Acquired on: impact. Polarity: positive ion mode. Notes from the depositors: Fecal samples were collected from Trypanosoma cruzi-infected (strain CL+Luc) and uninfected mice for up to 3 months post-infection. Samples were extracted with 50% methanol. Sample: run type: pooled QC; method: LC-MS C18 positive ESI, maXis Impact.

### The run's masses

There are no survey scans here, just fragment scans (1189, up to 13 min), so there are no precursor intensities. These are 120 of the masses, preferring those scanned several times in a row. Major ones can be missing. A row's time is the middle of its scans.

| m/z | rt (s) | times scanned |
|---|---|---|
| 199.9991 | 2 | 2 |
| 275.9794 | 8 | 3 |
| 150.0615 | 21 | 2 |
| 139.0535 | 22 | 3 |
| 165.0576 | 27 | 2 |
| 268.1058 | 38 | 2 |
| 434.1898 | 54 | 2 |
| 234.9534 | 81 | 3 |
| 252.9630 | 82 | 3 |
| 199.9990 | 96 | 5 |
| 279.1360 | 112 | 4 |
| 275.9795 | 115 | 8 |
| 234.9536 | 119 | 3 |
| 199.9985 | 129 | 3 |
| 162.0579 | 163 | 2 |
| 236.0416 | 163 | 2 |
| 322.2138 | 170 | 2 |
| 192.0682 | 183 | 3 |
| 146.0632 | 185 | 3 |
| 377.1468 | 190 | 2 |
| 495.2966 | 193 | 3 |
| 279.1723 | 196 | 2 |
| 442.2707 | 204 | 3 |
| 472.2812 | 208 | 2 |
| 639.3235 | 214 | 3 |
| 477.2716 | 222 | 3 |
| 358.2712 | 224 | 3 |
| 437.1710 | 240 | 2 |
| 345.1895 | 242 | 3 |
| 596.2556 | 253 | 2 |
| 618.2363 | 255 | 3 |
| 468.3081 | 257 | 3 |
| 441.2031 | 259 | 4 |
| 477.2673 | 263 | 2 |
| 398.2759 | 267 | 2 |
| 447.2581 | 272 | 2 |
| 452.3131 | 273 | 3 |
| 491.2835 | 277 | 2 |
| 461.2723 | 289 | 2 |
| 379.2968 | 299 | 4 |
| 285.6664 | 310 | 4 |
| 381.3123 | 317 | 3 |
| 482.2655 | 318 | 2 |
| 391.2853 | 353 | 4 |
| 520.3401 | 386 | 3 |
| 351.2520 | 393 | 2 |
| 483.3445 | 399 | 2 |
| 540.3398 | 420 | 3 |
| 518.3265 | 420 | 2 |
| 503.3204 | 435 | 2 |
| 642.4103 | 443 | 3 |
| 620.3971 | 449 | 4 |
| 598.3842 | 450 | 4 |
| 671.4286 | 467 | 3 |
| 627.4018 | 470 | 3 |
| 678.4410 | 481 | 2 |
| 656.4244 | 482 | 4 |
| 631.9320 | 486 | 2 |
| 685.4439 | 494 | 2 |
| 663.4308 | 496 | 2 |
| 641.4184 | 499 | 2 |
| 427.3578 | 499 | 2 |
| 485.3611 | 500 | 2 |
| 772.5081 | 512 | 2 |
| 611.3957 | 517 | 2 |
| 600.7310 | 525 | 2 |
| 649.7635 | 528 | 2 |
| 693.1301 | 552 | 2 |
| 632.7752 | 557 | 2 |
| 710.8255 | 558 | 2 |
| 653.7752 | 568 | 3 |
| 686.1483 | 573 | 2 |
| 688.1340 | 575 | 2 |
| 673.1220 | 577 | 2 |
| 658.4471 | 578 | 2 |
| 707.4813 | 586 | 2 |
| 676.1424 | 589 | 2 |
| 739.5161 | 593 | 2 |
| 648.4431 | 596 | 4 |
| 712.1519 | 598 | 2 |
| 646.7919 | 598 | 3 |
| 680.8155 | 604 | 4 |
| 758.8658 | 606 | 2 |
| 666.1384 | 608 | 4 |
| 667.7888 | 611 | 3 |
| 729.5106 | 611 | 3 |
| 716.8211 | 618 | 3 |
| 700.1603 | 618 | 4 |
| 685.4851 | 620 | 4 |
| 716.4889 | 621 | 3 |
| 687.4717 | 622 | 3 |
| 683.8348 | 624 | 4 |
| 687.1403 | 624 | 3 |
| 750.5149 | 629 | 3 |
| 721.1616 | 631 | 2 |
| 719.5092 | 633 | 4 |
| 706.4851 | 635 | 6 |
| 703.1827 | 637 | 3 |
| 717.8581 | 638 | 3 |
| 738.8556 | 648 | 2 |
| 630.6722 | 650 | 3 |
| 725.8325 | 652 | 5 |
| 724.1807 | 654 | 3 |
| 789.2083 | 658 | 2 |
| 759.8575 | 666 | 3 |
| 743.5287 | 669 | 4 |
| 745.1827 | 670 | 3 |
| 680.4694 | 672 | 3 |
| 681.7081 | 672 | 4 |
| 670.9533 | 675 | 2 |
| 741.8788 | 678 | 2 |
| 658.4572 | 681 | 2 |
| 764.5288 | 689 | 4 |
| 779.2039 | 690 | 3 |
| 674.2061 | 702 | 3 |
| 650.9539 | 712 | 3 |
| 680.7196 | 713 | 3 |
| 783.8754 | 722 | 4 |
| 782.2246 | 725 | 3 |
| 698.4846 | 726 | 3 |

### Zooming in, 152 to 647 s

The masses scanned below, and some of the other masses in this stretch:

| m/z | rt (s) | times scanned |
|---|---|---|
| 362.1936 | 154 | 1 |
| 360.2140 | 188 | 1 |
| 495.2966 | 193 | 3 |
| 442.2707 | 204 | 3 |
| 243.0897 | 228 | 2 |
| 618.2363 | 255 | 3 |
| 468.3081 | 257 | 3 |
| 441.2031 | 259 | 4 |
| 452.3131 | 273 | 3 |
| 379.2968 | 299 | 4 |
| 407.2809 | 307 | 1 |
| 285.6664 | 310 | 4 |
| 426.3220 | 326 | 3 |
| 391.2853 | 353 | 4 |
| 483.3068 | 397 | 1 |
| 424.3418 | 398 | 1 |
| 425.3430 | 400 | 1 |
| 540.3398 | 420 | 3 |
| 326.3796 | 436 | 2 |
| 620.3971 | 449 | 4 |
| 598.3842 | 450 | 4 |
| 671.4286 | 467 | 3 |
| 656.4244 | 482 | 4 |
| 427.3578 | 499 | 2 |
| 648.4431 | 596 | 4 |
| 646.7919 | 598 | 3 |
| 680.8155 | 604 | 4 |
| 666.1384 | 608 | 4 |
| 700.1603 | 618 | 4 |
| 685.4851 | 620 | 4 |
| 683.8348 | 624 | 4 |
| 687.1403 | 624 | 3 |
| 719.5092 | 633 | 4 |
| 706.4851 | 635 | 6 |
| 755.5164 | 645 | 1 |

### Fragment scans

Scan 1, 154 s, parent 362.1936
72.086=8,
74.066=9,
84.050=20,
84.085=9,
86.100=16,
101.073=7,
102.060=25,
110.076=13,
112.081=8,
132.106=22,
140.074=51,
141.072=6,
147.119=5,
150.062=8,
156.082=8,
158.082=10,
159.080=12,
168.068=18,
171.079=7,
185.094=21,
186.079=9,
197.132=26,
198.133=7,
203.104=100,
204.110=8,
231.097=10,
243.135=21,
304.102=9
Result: Likely formula C15H27N3O7 ([M+H]+, ion C15H28N3O7+). (p = 0.95).
Peak assignments: 243.135 = C11H19N2O4+; 203.104 = C8H15N2O4+; 197.132 = C10H17N2O2+; 186.079 = C8H12NO4+; 185.094 = C8H13N2O3+; 171.079 = C7H11N2O3+; 168.068 = C8H10NO3+; 158.082 = C7H12NO3+; 156.082 = C11H10N+; 147.119 = C11H15+; 141.072 = C11H9+; 101.073 = C4H9N2O+
Ranked candidates for C15H27N3O7 [M+H]+: 0.16 Thr-Glu-Leu, CC(C)CC(NC(=O)C(CCC(=O)O)NC(=O)C(N)C(C)O)C(=O)O; 0.14 Thr-Glu-Ile, CCC(C)C(NC(=O)C(CCC(=O)O)NC(=O)C(N)C(C)O)C(=O)O; 0.70 something else

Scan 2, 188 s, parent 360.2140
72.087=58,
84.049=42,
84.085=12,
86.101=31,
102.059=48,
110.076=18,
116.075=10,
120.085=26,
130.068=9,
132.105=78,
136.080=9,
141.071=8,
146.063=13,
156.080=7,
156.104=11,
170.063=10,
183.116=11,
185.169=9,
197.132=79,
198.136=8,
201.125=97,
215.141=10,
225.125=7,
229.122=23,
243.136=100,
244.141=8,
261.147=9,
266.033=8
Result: Likely formula C16H29N3O6 ([M+H]+, ion C16H30N3O6+). (p = 0.96).
Peak assignments: 261.147 = C11H21N2O5+; 243.136 = C11H19N2O4+; 229.122 = C10H17N2O4+; 225.125 = C11H17N2O3+; 215.141 = C10H19N2O3+; 201.125 = C9H17N2O3+; 197.132 = C10H17N2O2+; 183.116 = C9H15N2O2+; 170.063 = C11H8NO+; 156.104 = C8H14NO2+; 141.071 = C11H9+; 130.068 = C9H8N+
Ranked candidates for C16H29N3O6 [M+H]+: 0.13 Val-Glu-Leu, CC(C)CC(NC(=O)C(CCC(=O)O)NC(=O)C(N)C(C)C)C(=O)O; 0.05 Val-Glu-Ile, CCC(C)C(NC(=O)C(CCC(=O)O)NC(=O)C(N)C(C)C)C(=O)O; 0.04 Glu-Val-Leu, CC(C)CC(NC(=O)C(NC(=O)C(N)CCC(=O)O)C(C)C)C(=O)O; 0.78 something else

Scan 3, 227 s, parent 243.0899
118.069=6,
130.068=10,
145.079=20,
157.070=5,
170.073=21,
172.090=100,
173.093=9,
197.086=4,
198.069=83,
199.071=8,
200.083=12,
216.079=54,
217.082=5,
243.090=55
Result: [M+H]+, C12H10N4O2, Cc1cc2nc3[nH]c(=O)[nH]c(=O)c3nc2cc1C, lumichrome [level 2]. Class: Organoheterocyclic compounds > Pteridines and derivatives.
Peak assignments: 243.090 = precursor; 216.079 = C11H10N3O2+; 200.083 = C11H10N3O+; 198.069 = C11H8N3O+; 197.086 = C11H9N4+; 172.090 = C10H10N3+; 170.073 = C10H8N3+; 145.079 = C9H9N2+

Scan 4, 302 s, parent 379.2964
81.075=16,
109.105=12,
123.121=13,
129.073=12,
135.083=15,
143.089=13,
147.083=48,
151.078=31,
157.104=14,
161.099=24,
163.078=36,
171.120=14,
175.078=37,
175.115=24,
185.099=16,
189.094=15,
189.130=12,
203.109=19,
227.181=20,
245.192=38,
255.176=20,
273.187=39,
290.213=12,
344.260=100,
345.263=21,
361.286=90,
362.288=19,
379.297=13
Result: Likely formula C22H38N2O3 ([M+H]+, ion C22H39N2O3+). (p = 0.77).
Peak assignments: 379.297 = precursor; 361.286 = C22H37N2O2+; 344.260 = C22H34NO2+; 290.213 = C18H28NO2+; 245.192 = C17H25O+; 203.109 = C13H15O2+; 189.130 = C13H17O+; 189.094 = C12H13O2+; 185.099 = C13H13O+; 175.115 = C12H15O+; 175.078 = C11H11O2+; 171.120 = C13H15+; 163.078 = C10H11O2+; 161.099 = C11H13O+; 157.104 = C12H13+; 147.083 = C10H11O+

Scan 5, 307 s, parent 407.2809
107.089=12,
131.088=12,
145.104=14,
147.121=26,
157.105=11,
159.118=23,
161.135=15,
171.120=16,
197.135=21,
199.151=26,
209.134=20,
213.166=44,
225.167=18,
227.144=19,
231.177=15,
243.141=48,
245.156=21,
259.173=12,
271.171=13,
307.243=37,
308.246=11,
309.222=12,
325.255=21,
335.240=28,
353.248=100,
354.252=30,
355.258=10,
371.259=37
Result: [M+H]+ of 3-alpha-7-beta-12-keto (C24H38O5); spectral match. CC(CCC(=O)O)C1CCC2C3C(O)CC4CC(O)CCC4(C)C3CC(=O)C12C. Compound class: Lipids and lipid-like molecules > Steroids and steroid derivatives.
Peak assignments: 371.259 = C24H35O3+; 353.248 = C24H33O2+; 335.240 = C24H31O+; 325.255 = C23H33O+; 307.243 = C23H31+; 259.173 = C17H23O2+; 245.156 = C16H21O2+; 231.177 = C16H23O+; 213.166 = C16H21+; 209.134 = C16H17+; 199.151 = C15H19+; 197.135 = C15H17+; 171.120 = C13H15+; 161.135 = C12H17+; 159.118 = C12H15+; 131.088 = C10H11+

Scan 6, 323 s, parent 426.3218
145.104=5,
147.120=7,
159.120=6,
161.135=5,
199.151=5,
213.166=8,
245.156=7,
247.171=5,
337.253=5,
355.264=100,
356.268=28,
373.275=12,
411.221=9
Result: [M+NH4]+ of C24H40O5: cholic acid, CC(CCC(=O)O)C1CCC2C3C(O)CC4CC(O)CCC4(C)C3CC(O)C12C, or an isomer much like it. (p = 0.99). Class: Steroids and steroid derivatives.
Peak assignments: 373.275 = C24H37O3+; 355.264 = C24H35O2+; 213.166 = C16H21+; 199.151 = C15H19+; 161.135 = C12H17+; 147.120 = C11H15+
Ranked candidates for C24H40O5 [M+NH4]+: 0.45 cholic acid, CC(CCC(=O)O)C1CCC2C3C(O)CC4CC(O)CCC4(C)C3CC(O)C12C; 0.10 Muricholic acid, CC(CCC(=O)O)C1CCC2C3C(O)C(O)C4CC(O)CCC4(C)C3CCC12C; 0.07 CC(CCC(=O)O)C1C(O)CC2C3C(O)CC4CCCCC4(C)C3CC(O)C21C; 0.05 CC(CCC(=O)O)C1CC(O)C2C3CCC4CC(O)CCC4(C)C3C(O)CC12C; 0.04 1,3,12-Trihydroxycholan-24-oic acid, CC(CCC(=O)O)C1CCC2C3CCC4CC(O)CC(O)C4(C)C3CC(O)C12C; 0.29 something else

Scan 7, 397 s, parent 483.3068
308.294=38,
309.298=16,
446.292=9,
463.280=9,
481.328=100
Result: Ion formula probably C28H44NaO5+. Another ion of the same compound would help confirm this.

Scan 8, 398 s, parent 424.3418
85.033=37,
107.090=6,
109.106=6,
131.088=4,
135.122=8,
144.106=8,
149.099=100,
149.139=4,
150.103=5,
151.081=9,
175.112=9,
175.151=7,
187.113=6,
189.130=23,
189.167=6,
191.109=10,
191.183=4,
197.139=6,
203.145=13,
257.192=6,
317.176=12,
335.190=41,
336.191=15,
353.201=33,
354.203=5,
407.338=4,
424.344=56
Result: Ion formula probably C25H46NO4+. This scan alone may not settle the call. Much of the strong signal is not assigned to this ion.

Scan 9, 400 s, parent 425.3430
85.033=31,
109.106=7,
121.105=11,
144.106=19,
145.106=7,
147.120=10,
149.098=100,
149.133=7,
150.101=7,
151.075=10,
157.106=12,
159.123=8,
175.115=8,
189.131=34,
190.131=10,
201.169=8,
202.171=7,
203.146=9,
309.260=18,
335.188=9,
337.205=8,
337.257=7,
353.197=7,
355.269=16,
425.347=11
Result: Ion formula C29H45O2+; adduct and structure open. This scan alone may not settle the call.

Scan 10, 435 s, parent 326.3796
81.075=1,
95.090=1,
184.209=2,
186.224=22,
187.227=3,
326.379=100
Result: [M]+ of C22H48N: Didecyl-dimethylammonium, CCCCCCCCCC[N+](C)(C)CCCCCCCCCC, or an isomer much like it. (p = 0.96). Class: Organonitrogen compounds.
Peak assignments: 326.379 = precursor; 186.224 = C12H28N+; 184.209 = C12H26N+

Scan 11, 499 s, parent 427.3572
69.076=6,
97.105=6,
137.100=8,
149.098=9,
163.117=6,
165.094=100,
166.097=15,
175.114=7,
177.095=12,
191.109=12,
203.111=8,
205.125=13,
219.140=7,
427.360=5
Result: Ion formula C29H47O2+; adduct and structure open. (p = 0.94). Class: Prenol lipids.
Peak assignments: 427.360 = precursor; 219.140 = C14H19O2+; 205.125 = C13H17O2+; 191.109 = C12H15O2+; 175.114 = C12H15O+; 165.094 = C10H13O2+; 149.098 = C10H13O+
Ranked candidates for C29H46O2 [M+H]+: 0.48 CC(C)=CCCC(C)=CCCC(C)CCCC1(C)CCc2c(C)c(O)c(C)c(C)c2O1; 0.52 something else

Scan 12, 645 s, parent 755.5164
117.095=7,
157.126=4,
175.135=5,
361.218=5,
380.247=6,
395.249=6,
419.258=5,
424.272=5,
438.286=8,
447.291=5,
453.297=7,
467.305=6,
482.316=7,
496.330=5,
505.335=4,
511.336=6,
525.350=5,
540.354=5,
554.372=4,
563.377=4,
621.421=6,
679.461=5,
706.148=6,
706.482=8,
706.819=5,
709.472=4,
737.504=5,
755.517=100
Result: Best formula C44H63FN8O2 as [M+H]+; not identified further.
Peak assignments: 755.517 = precursor; 737.504 = C44H62FN8O+; 709.472 = C43H58FN6O2+; 679.461 = C42H56FN6O+

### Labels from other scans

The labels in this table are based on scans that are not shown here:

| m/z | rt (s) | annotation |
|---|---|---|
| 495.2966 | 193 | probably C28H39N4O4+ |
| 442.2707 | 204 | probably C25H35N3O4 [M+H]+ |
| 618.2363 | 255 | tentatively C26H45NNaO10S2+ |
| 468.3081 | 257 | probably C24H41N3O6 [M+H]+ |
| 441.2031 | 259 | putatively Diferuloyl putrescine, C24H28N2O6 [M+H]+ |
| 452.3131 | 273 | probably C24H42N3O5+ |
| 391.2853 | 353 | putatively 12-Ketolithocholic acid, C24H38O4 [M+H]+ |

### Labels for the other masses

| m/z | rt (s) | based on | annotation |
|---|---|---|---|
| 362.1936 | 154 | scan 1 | probably C15H27N3O7 [M+H]+ |
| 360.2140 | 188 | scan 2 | probably C16H29N3O6 [M+H]+ |
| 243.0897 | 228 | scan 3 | putatively lumichrome, C12H10N4O2 [M+H]+ |
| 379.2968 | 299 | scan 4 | probably C22H38N2O3 [M+H]+ |
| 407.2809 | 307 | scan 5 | putatively 3-alpha-7-beta-12-keto, C24H38O5 [M+H]+ |
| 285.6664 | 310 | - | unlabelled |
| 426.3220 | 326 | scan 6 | cholic acid or an isomer, C24H40O5 [M+NH4]+ |
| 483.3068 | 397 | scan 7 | tentatively C28H44NaO5+ |
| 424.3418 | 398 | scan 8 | tentatively C25H46NO4+ (the spectrum may be mixed) |
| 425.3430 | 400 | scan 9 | probably C29H45O2+ |
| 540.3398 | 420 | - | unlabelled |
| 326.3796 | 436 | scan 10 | Didecyl-dimethylammonium or an isomer, C22H48N [M]+, usually a lab contaminant |
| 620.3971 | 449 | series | likely an ethoxylated polymer, one of a series with steps of C2H4O |
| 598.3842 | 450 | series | likely an ethoxylated polymer, one of a series with steps of C2H4O |
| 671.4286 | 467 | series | likely an ethoxylated polymer, one of a series with steps of C2H4O |
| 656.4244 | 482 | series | likely an ethoxylated polymer, one of a series with steps of C2H4O |
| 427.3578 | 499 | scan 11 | C29H47O2+ |
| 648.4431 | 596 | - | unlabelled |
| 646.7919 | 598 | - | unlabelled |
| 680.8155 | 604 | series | likely an ethoxylated polymer, one of a series with steps of C2H4O |
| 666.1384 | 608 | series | likely an ethoxylated polymer, one of a series with steps of C2H4O |
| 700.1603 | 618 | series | likely an ethoxylated polymer, one of a series with steps of C2H4O |
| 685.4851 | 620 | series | likely an ethoxylated polymer, one of a series with steps of C2H4O |
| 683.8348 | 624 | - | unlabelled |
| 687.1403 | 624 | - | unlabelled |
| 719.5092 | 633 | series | likely an ethoxylated polymer, one of a series with steps of C2H4O |
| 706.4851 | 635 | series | likely an ethoxylated polymer, one of a series with steps of C2H4O |
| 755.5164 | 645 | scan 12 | probably C44H63FN8O2 [M+H]+ |